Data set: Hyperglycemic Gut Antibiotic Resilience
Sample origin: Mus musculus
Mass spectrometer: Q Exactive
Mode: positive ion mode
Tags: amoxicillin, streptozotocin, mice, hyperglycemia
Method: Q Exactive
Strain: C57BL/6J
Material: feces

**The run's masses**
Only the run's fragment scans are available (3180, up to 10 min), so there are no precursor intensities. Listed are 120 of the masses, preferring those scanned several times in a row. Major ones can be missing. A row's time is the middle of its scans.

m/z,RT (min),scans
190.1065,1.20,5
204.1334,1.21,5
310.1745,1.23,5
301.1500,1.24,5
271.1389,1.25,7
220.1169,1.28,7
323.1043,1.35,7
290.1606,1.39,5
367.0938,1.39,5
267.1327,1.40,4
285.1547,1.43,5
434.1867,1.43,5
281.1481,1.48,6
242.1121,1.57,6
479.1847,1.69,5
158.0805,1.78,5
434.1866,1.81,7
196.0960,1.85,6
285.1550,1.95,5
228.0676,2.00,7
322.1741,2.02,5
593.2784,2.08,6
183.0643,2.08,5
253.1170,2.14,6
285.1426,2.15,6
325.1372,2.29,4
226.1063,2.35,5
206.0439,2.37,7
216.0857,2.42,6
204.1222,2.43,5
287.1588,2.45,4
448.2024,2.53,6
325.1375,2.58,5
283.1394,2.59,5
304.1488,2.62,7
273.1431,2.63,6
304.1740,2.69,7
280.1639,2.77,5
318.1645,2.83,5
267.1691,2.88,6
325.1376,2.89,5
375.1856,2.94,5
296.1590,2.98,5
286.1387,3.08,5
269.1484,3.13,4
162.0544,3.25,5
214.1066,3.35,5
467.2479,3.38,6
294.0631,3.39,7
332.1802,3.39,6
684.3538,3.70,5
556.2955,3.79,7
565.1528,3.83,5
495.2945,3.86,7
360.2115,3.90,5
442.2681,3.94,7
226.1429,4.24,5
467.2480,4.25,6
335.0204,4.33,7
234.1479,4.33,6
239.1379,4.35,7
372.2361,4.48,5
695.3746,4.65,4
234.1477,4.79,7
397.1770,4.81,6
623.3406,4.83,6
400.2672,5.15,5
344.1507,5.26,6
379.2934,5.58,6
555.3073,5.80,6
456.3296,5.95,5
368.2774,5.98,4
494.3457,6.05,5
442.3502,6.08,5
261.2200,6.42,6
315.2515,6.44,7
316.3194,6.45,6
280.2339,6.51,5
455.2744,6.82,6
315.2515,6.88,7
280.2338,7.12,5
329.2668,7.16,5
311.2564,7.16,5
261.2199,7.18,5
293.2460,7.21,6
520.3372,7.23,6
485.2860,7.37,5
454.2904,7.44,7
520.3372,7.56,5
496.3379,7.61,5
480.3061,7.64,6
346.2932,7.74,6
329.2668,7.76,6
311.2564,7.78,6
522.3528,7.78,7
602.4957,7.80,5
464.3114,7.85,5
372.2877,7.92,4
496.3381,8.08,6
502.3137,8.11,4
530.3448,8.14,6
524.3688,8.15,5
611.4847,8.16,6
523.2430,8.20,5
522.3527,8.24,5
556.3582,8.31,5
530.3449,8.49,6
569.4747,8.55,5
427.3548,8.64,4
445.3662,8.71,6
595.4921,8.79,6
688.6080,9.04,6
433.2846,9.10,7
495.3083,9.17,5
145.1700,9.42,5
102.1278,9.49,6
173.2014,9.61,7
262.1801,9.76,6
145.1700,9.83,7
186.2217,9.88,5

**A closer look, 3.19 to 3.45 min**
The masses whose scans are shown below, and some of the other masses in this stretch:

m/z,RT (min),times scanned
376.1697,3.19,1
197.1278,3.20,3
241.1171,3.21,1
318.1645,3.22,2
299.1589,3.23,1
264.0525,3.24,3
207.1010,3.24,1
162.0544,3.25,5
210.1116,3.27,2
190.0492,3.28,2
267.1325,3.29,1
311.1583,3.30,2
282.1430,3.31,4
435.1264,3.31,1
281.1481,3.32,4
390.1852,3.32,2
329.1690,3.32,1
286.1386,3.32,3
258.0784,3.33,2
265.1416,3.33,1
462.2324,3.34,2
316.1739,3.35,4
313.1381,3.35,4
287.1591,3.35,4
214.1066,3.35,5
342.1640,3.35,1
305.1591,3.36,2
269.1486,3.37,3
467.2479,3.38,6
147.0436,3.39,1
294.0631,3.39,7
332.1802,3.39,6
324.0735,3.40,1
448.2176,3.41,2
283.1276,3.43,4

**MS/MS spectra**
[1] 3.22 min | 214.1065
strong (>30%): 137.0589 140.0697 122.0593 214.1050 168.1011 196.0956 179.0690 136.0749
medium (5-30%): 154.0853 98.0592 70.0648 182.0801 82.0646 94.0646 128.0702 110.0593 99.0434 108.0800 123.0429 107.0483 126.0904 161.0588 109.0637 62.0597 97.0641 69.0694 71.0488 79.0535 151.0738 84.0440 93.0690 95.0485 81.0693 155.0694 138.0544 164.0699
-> Ion formula C10H16NO4+; adduct and structure open. Confidence 1.00.
Annotated peaks: 214.1050: C10H16NO4+ (precursor) | 196.0956: C10H14NO3+ (H2O lost) | 182.0801: C9H12NO3+ (CH4O lost) | 179.0690: C10H11O3+ (H2O + NH3 lost) | 168.1011: C9H14NO2+ (CH2O2 lost) | 164.0699: C9H10NO2+ | 161.0588: C10H9O2+ (2 H2O + NH3 lost) | 155.0694: C8H11O3+ (C2H5NO lost) | 154.0853: C8H12NO2+ (C2H4O2 lost) | 151.0738: C9H11O2+ (CH5NO2 lost) | 140.0697: C7H10NO2+ (C3H6O2 lost) | 138.0544: C7H8NO2+ (C3H8O2 lost) | 137.0589: C8H9O2+ (C2H7NO2 lost) | 136.0749: C8H10NO+ (C2H6O3 lost) | 128.0702: C6H10NO2+ (C4H6O2 lost) | 126.0904: C7H12NO+ (C3H4O3 lost) | 123.0429: C7H7O2+ (C3H9NO2 lost) | 122.0593: C7H8NO+ (C3H8O3 lost) | 110.0593: C6H8NO+ | 109.0637: C7H9O+ | 108.0800: C7H10N+ | 107.0483: C7H7O+ | 99.0434: C5H7O2+ | 98.0592: C5H8NO+ | 97.0641: C6H9O+ | 95.0485: C6H7O+ | 94.0646: C6H8N+ | 93.0690: C7H9+ | 84.0440: C4H6NO+ | 82.0646: C5H8N+ | 81.0693: C6H9+ | 79.0535: C6H7+ | 71.0488: C4H7O+ | 70.0648: C4H8N+ | 69.0694: C5H9+ | 62.0597: C2H8NO+

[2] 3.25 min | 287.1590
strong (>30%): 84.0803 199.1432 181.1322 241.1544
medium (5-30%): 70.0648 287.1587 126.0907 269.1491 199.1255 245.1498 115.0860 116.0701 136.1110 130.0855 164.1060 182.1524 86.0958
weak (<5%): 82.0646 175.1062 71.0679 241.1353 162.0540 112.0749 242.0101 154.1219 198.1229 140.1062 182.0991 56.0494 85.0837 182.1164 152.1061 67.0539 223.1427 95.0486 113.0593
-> Ion C13H23N2O5+, likely [M+H]+ of C13H22N2O5; structure open. Confidence 0.95.
Candidates for C13H22N2O5 [M+H]+, with the chance of each: CC(=O)NC(CCCCN1CCCC1C(=O)O)C(=O)O (in silico), p=0.19 | not listed, p=0.81
Annotated peaks: 287.1587: C13H23N2O5+ (precursor) | 269.1491: C13H21N2O4+ (H2O lost) | 199.1432: C10H19N2O2+ (C3H4O3 lost) | 182.1524: C11H20NO+ | 181.1322: C10H17N2O+ | 175.1062: C7H15N2O3+ | 164.1060: C10H14NO+ | 154.1219: C9H16NO+ | 136.1110: C9H14N+ | 130.0855: C6H12NO2+ | 126.0907: C7H12NO+ | 116.0701: C5H10NO2+ | 115.0860: C5H11N2O+ | 112.0749: C6H10NO+ | 86.0958: C5H12N+ | 84.0803: C5H10N+ | 82.0646: C5H8N+ | 70.0648: C4H8N+

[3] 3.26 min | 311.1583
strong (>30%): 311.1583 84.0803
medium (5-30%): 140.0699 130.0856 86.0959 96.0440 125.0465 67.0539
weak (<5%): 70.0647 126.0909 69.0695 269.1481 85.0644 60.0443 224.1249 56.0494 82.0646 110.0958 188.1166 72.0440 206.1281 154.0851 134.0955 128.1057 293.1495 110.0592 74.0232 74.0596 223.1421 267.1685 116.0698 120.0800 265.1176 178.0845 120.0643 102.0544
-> Ion formula C15H23N2O5+; adduct and structure open. Confidence 1.00.
Annotated peaks: 311.1583: C15H23N2O5+ (precursor) | 269.1481: C13H21N2O4+ (C2H2O lost) | 140.0699: C7H10NO2+ | 130.0856: C6H12NO2+ | 126.0909: C7H12NO+ | 125.0465: C6H7NO2+• | 110.0958: C7H12N+ | 96.0440: C5H6NO+ | 86.0959: C5H12N+ | 85.0644: C5H9O+ | 84.0803: C5H10N+ | 82.0646: C5H8N+ | 72.0440: C3H6NO+ | 70.0647: C4H8N+ | 69.0695: C5H9+ | 67.0539: C5H7+ | 60.0443: C2H6NO+ | 56.0494: C3H6N+

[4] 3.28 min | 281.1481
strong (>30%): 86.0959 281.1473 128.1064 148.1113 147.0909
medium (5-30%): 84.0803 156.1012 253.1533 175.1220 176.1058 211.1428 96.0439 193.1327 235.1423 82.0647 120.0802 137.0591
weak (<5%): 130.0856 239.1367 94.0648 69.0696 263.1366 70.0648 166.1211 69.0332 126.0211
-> Best ion formula, uncertain: C14H21N2O4+. Confidence 0.78.
Annotated peaks: 281.1473: C14H21N2O4+ (precursor) | 253.1533: C13H21N2O3+ (CO lost) | 235.1423: C13H19N2O2+ (CH2O2 lost) | 211.1428: C11H19N2O2+ (C3H2O2 lost) | 193.1327: C11H17N2O+ (C3H4O3 lost) | 176.1058: C11H14NO+ | 175.1220: C11H15N2+ | 156.1012: C8H14NO2+ | 148.1113: C10H14N+ | 147.0909: C9H11N2+ | 137.0591: C8H9O2+ | 128.1064: C7H14NO+ | 120.0802: C8H10N+ | 96.0439: C5H6NO+ | 86.0959: C5H12N+ | 84.0803: C5H10N+ | 82.0647: C5H8N+

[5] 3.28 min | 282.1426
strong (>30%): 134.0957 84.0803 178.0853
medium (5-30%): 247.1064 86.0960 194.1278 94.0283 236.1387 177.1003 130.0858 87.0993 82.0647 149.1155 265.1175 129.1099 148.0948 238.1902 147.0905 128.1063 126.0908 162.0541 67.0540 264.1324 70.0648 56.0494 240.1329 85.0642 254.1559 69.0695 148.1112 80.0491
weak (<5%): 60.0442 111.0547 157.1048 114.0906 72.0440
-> Ion C13H20N3O4+, likely [M+H]+ of C13H19N3O4; structure open. Confidence 0.84.
Candidates for C13H19N3O4 [M+H]+, with the chance of each: CC(=O)NC(CCCCNC(=O)c1ccc[nH]1)C(=O)O (in silico), p=0.19 | not listed, p=0.81
Annotated peaks: 265.1175: C13H17N2O4+ (NH3 lost) | 264.1324: C13H18N3O3+ (H2O lost) | 247.1064: C13H15N2O3+ (H2O + NH3 lost) | 240.1329: C11H18N3O3+ (C2H2O lost) | 236.1387: C12H18N3O2+ (CH2O2 lost) | 194.1278: C10H16N3O+ (C3H4O3 lost) | 178.0853: C10H12NO2+ | 177.1003: C10H13N2O+ | 162.0541: C9H8NO2+ | 149.1155: C7H17O3+ | 148.1112: C10H14N+ | 147.0905: C9H11N2+ | 134.0957: C9H12N+ | 130.0858: C6H12NO2+ | 128.1063: C7H14NO+ | 126.0908: C7H12NO+ | 111.0547: C5H7N2O+ | 94.0283: C5H4NO+ | 86.0960: C5H12N+ | 85.0642: C5H9O+ | 84.0803: C5H10N+ | 82.0647: C5H8N+ | 80.0491: C5H6N+ | 70.0648: C4H8N+ | 69.0695: C5H9+ | 67.0540: C5H7+ | 60.0442: C2H6NO+ | 56.0494: C3H6N+

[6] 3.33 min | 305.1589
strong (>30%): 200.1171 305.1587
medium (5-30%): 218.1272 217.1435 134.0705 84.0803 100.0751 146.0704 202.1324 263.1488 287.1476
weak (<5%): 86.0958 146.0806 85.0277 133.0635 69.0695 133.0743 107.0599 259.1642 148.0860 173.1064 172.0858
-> Candidate ion formulas, none certain: C15H21N4O3+, score 0.90. Top candidate: [M+H]+ of C15H20N4O3. Assuming C15H21N4O3+: assigned ions: 287.1476 C15H19N4O2+, 263.1488 C13H19N4O2+, 218.1272 C12H16N3O+, 217.1435 C12H17N4+, 202.1324 C12H16N3+, 200.1171 C12H14N3+, 146.0704 C8H8N3+, 134.0705 C7H8N3+, 100.0751 C5H10NO+, 86.0958 C5H12N+, 84.0803 C5H10N+.

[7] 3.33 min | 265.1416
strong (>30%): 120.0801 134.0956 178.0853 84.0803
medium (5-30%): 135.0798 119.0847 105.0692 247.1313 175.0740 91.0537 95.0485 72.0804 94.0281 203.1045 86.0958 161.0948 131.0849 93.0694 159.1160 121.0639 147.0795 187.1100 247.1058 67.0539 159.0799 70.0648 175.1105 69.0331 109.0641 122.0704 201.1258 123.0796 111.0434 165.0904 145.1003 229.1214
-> Neutral losses: H2O to 247.1313, CH2O2 + H2O to 201.1258, C6H10O4 to 119.0847. Small ions: 165.0904 C10H13O2+, 159.1160 C12H15+, 145.1003 C11H13+, 135.0798 C9H11O+, 134.0956 C9H12N+, 131.0849 C10H11+, 123.0796 C8H11O+, 122.0704 C6H8N3+, 121.0639 C8H9O+, 120.0801 C8H10N+, 119.0847 C9H11+, 111.0434 C6H7O2+, 109.0641 C7H9O+, 105.0692 C8H9+, 95.0485 C6H7O+, 93.0694 C7H9+, 91.0537 C7H7+, 86.0958 C5H12N+, 84.0803 C5H10N+, 72.0804 C4H10N+, 70.0648 C4H8N+, 69.0331 C4H5O+, 67.0539 C5H7+. Possible markers: 120.0801 (phenylalanine immonium), 91.0537 (benzyl or tropylium), 86.0958 (leucine or isoleucine immonium).

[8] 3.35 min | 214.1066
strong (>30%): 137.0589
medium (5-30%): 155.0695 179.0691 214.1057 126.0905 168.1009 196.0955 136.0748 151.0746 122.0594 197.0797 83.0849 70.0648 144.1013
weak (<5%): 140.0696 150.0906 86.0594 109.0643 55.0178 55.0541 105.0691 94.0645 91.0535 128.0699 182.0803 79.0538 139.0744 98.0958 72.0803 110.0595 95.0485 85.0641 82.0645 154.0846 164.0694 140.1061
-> Ion formula C10H16NO4+; adduct and structure open. Confidence 1.00.
Annotated peaks: 214.1057: C10H16NO4+ (precursor) | 197.0797: C10H13O4+ (NH3 lost) | 196.0955: C10H14NO3+ (H2O lost) | 179.0691: C10H11O3+ (H2O + NH3 lost) | 168.1009: C9H14NO2+ (CH2O2 lost) | 155.0695: C8H11O3+ (C2H5NO lost) | 151.0746: C9H11O2+ (CH5NO2 lost) | 150.0906: C9H12NO+ (CH2O2 + H2O lost) | 137.0589: C8H9O2+ (C2H7NO2 lost) | 109.0643: C7H9O+ | 83.0849: C6H11+

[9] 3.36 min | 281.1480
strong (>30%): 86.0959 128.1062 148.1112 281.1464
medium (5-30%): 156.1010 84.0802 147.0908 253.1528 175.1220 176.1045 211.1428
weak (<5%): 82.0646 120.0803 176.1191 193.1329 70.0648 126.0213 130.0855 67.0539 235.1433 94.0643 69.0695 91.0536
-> Best ion formula, uncertain: C14H21N2O4+. Confidence 0.78.
Annotated peaks: 281.1464: C14H21N2O4+ (precursor) | 253.1528: C13H21N2O3+ (CO lost) | 211.1428: C11H19N2O2+ (C3H2O2 lost) | 175.1220: C11H15N2+ | 156.1010: C8H14NO2+ | 148.1112: C10H14N+ | 147.0908: C9H11N2+ | 128.1062: C7H14NO+ | 86.0959: C5H12N+ | 84.0802: C5H10N+ | 82.0646: C5H8N+

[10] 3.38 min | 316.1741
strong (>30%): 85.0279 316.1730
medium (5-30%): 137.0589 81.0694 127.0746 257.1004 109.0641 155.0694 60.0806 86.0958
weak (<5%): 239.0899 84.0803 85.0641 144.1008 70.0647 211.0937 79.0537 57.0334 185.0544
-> Lipid: CAR 8:2;O2 (C15H25NO6, [M+H]+). The places of the oxygens and of any double bond are not determined.
Annotated peaks: 316.1730: C15H26NO6+ (precursor) | 257.1004: C12H17O6+ (C3H9N lost) | 239.0899: C12H15O5+ | 155.0694: C8H11O3+ | 137.0589: C8H9O2+ | 127.0746: C7H11O2+ | 109.0641: C7H9O+ | 86.0958: C5H12N+ | 85.0279: C4H5O2+ | 81.0694: C6H9+ | 60.0806: C3H10N+

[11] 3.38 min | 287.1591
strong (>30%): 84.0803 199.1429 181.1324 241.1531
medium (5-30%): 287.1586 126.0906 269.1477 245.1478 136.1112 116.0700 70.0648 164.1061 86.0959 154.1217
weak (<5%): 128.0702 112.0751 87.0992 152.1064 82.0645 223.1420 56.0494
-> Ion C13H23N2O5+, likely [M+H]+ of C13H22N2O5; structure open. Confidence 0.97.
Candidates for C13H22N2O5 [M+H]+, with the chance of each: CC(=O)NC(CCCCN1CCCC1C(=O)O)C(=O)O (in silico), p=0.19 | not listed, p=0.81
Annotated peaks: 287.1586: C13H23N2O5+ (precursor) | 269.1477: C13H21N2O4+ (H2O lost) | 245.1478: C11H21N2O4+ (C2H2O lost) | 241.1531: C12H21N2O3+ (CH2O2 lost) | 199.1429: C10H19N2O2+ (C3H4O3 lost) | 181.1324: C10H17N2O+ | 164.1061: C10H14NO+ | 154.1217: C9H16NO+ | 136.1112: C9H14N+ | 126.0906: C7H12NO+ | 116.0700: C5H10NO2+ | 86.0959: C5H12N+ | 84.0803: C5H10N+ | 70.0648: C4H8N+

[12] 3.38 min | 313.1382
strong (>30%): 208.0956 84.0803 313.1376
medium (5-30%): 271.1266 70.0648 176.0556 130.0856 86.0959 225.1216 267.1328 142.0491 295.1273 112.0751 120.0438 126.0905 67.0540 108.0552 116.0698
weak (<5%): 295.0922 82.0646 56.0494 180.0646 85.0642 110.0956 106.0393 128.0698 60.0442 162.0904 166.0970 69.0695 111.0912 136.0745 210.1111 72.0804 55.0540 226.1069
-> Ion C14H21N2O6+, likely [M+H]+ of C14H20N2O6; structure open. Confidence 0.92.
Candidates for C14H20N2O6 [M+H]+, with the chance of each: CC(=O)NC(CCCCNC=C1C(=O)CCOC1=O)C(=O)O (in silico), p=0.05 | CC(=O)NC(CCCCn1cc(O)c(=O)cc1CO)C(=O)O (in silico), p=0.05 | not listed, p=0.90
Annotated peaks: 313.1376: C14H21N2O6+ (precursor) | 295.1273: C14H19N2O5+ (H2O lost) | 271.1266: C12H19N2O5+ (C2H2O lost) | 267.1328: C13H19N2O4+ (CH2O2 lost) | 225.1216: C11H17N2O3+ (C3H4O3 lost) | 208.0956: C11H14NO3+ | 142.0491: C6H8NO3+ | 130.0856: C6H12NO2+ | 126.0905: C7H12NO+ | 120.0438: C7H6NO+ | 116.0698: C5H10NO2+ | 112.0751: C6H10NO+ | 86.0959: C5H12N+ | 84.0803: C5H10N+ | 82.0646: C5H8N+ | 70.0648: C4H8N+ | 67.0540: C5H7+ | 56.0494: C3H6N+

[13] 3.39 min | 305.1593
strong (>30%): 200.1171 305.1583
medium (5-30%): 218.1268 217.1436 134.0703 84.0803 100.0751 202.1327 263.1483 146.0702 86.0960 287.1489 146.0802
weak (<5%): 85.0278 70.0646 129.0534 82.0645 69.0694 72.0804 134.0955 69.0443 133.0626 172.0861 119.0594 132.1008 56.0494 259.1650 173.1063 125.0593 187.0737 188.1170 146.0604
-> Level 4: C15H20N4O3 | [M+H]+.
Annotated peaks: 305.1583: C15H21N4O3+ (precursor) | 287.1489: C15H19N4O2+ (H2O lost) | 263.1483: C13H19N4O2+ (C2H2O lost) | 218.1268: C12H16N3O+ (C3H5NO2 lost) | 217.1436: C12H17N4+ (C3H4O3 lost) | 202.1327: C12H16N3+ | 200.1171: C12H14N3+ | 146.0802: C6H12NO3+ | 146.0702: C8H8N3+ | 134.0703: C7H8N3+ | 100.0751: C5H10NO+ | 86.0960: C5H12N+ | 85.0278: C4H5O2+ | 84.0803: C5H10N+ | 70.0646: C4H8N+

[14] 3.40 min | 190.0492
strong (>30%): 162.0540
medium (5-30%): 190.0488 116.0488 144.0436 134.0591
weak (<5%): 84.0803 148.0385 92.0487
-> [M+H]+ of C10H7NO3; best candidate, uncertain: Kynurenic acid, O=C(O)c1cc(=O)c2ccccc2[nH]1. Confidence 0.68. Likely class: Quinolines and derivatives.
Candidates for C10H7NO3 [M+H]+, with the chance of each: Kynurenic acid, O=C(O)c1cc(=O)c2ccccc2[nH]1, p=0.68 | 8-hydroxy-2-quinolinecarboxylic acid, O=C(O)c1ccc2cccc(O)c2n1, p=0.05 | not listed, p=0.27
Annotated peaks: 190.0488: C10H8NO3+ (precursor) | 162.0540: C9H8NO2+ (CO lost) | 144.0436: C9H6NO+ (CH2O2 lost) | 134.0591: C8H8NO+ (C2O2 lost) | 116.0488: C8H6N+ (C2H2O3 lost)

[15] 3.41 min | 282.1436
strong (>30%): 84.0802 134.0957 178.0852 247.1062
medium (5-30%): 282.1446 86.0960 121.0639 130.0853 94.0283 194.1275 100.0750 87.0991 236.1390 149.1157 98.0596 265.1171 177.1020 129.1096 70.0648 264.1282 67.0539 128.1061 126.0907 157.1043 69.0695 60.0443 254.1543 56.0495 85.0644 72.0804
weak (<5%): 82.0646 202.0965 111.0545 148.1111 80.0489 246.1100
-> Ion C13H20N3O4+, likely [M+H]+ of C13H19N3O4; structure open. Confidence 0.83.
Candidates for C13H19N3O4 [M+H]+, with the chance of each: CC(=O)NC(CCCCNC(=O)c1ccc[nH]1)C(=O)O (in silico), p=0.19 | not listed, p=0.81
Annotated peaks: 282.1446: C13H20N3O4+ (precursor) | 265.1171: C13H17N2O4+ (NH3 lost) | 247.1062: C13H15N2O3+ (H2O + NH3 lost) | 202.0965: C11H12N3O+ | 194.1275: C10H16N3O+ (C3H4O3 lost) | 178.0852: C10H12NO2+ | 177.1020: C10H13N2O+ | 149.1157: C7H17O3+ | 148.1111: C10H14N+ | 134.0957: C9H12N+ | 130.0853: C6H12NO2+ | 128.1061: C7H14NO+ | 126.0907: C7H12NO+ | 121.0639: C8H9O+ | 111.0545: C5H7N2O+ | 100.0750: C5H10NO+ | 98.0596: C5H8NO+ | 94.0283: C5H4NO+ | 86.0960: C5H12N+ | 85.0644: C5H9O+ | 84.0802: C5H10N+ | 82.0646: C5H8N+ | 80.0489: C5H6N+ | 72.0804: C4H10N+ | 70.0648: C4H8N+ | 69.0695: C5H9+ | 67.0539: C5H7+ | 60.0443: C2H6NO+ | 56.0495: C3H6N+

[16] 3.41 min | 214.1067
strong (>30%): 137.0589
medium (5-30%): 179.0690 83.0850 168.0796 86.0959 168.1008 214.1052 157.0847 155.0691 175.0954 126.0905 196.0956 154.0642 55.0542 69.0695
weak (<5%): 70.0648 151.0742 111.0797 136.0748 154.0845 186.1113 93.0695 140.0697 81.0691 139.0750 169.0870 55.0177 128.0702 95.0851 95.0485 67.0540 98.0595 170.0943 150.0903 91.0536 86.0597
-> Ion formula C10H16NO4+; adduct and structure open. Confidence 1.00.
Annotated peaks: 214.1052: C10H16NO4+ (precursor) | 196.0956: C10H14NO3+ (H2O lost) | 179.0690: C10H11O3+ (H2O + NH3 lost) | 175.0954: C8H15O4+ (C2HN lost) | 168.1008: C9H14NO2+ (CH2O2 lost) | 157.0847: C8H13O3+ (C2H3NO lost) | 155.0691: C8H11O3+ (C2H5NO lost) | 151.0742: C9H11O2+ (CH5NO2 lost) | 137.0589: C8H9O2+ (C2H7NO2 lost) | 126.0905: C7H12NO+ (C3H4O3 lost) | 111.0797: C7H11O+ | 86.0959: C5H12N+ | 83.0850: C6H11+ | 70.0648: C4H8N+ | 69.0695: C5H9+ | 55.0542: C4H7+

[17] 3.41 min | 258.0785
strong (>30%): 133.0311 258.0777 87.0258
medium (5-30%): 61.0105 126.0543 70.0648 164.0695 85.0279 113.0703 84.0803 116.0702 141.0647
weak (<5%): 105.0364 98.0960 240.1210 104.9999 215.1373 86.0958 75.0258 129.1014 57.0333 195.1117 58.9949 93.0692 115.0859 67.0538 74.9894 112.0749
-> Best ion formula, uncertain: C11H16NO4S+. Confidence 0.54.
Candidates for C11H15NO4S [M+H]+, with the chance of each: CSCCC(C(=O)O)n1ccc(=O)c(O)c1C, p=0.35 | CSCCC(C(=O)O)n1c(C)cc(O)cc1=O, p=0.12 | not listed, p=0.53
Annotated peaks: 258.0777: C11H16NO4S+ (precursor) | 164.0695: C9H10NO2+ (C2H6O2S lost) | 133.0311: C5H9O2S+ | 126.0543: C6H8NO2+ | 116.0702: C5H10NO2+ | 105.0364: C4H9OS+ | 98.0960: C6H12N+ | 87.0258: C4H7S+ | 85.0279: C4H5O2+ | 84.0803: C5H10N+ | 70.0648: C4H8N+ | 61.0105: C2H5S+

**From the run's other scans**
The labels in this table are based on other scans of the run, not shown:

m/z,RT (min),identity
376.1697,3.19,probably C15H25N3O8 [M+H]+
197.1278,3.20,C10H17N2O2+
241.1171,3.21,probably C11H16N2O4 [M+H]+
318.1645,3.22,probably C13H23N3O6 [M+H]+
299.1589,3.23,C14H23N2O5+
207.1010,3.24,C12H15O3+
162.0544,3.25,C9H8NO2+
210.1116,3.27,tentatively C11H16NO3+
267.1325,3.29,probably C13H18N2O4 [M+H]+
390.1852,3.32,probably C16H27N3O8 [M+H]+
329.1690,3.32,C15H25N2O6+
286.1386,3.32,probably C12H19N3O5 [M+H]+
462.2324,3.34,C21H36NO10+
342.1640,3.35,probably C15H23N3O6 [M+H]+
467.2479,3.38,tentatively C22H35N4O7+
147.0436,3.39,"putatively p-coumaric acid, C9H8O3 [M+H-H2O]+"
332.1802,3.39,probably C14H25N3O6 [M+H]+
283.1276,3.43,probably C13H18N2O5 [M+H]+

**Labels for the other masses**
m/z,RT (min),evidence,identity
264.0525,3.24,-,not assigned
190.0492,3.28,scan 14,"tentatively Kynurenic acid, C10H7NO3 [M+H]+"
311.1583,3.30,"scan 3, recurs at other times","C15H23N2O5+ (perhaps background, or a peak's tail)"
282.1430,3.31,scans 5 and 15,probably C13H19N3O4 [M+H]+
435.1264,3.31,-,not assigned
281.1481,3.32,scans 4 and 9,tentatively C14H21N2O4+
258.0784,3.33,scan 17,tentatively C11H16NO4S+
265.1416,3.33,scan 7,not assigned
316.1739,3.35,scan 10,"CAR 8:2;O2, C15H25NO6 [M+H]+"
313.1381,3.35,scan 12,probably C14H20N2O6 [M+H]+
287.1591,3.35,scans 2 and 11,probably C13H22N2O5 [M+H]+
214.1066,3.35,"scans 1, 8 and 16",C10H16NO4+
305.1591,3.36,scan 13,probably C15H20N4O3 [M+H]+
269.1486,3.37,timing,probably [M+H-H2O]+ of the molecule that gives 287.1591 (C13H22N2O5)
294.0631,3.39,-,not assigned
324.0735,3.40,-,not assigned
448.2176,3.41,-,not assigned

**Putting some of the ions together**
- At 3.35 min, 2 masses probably come from one molecule, C13H22N2O5: 287.1591 [M+H]+ and 269.1486 [M+H-H2O]+.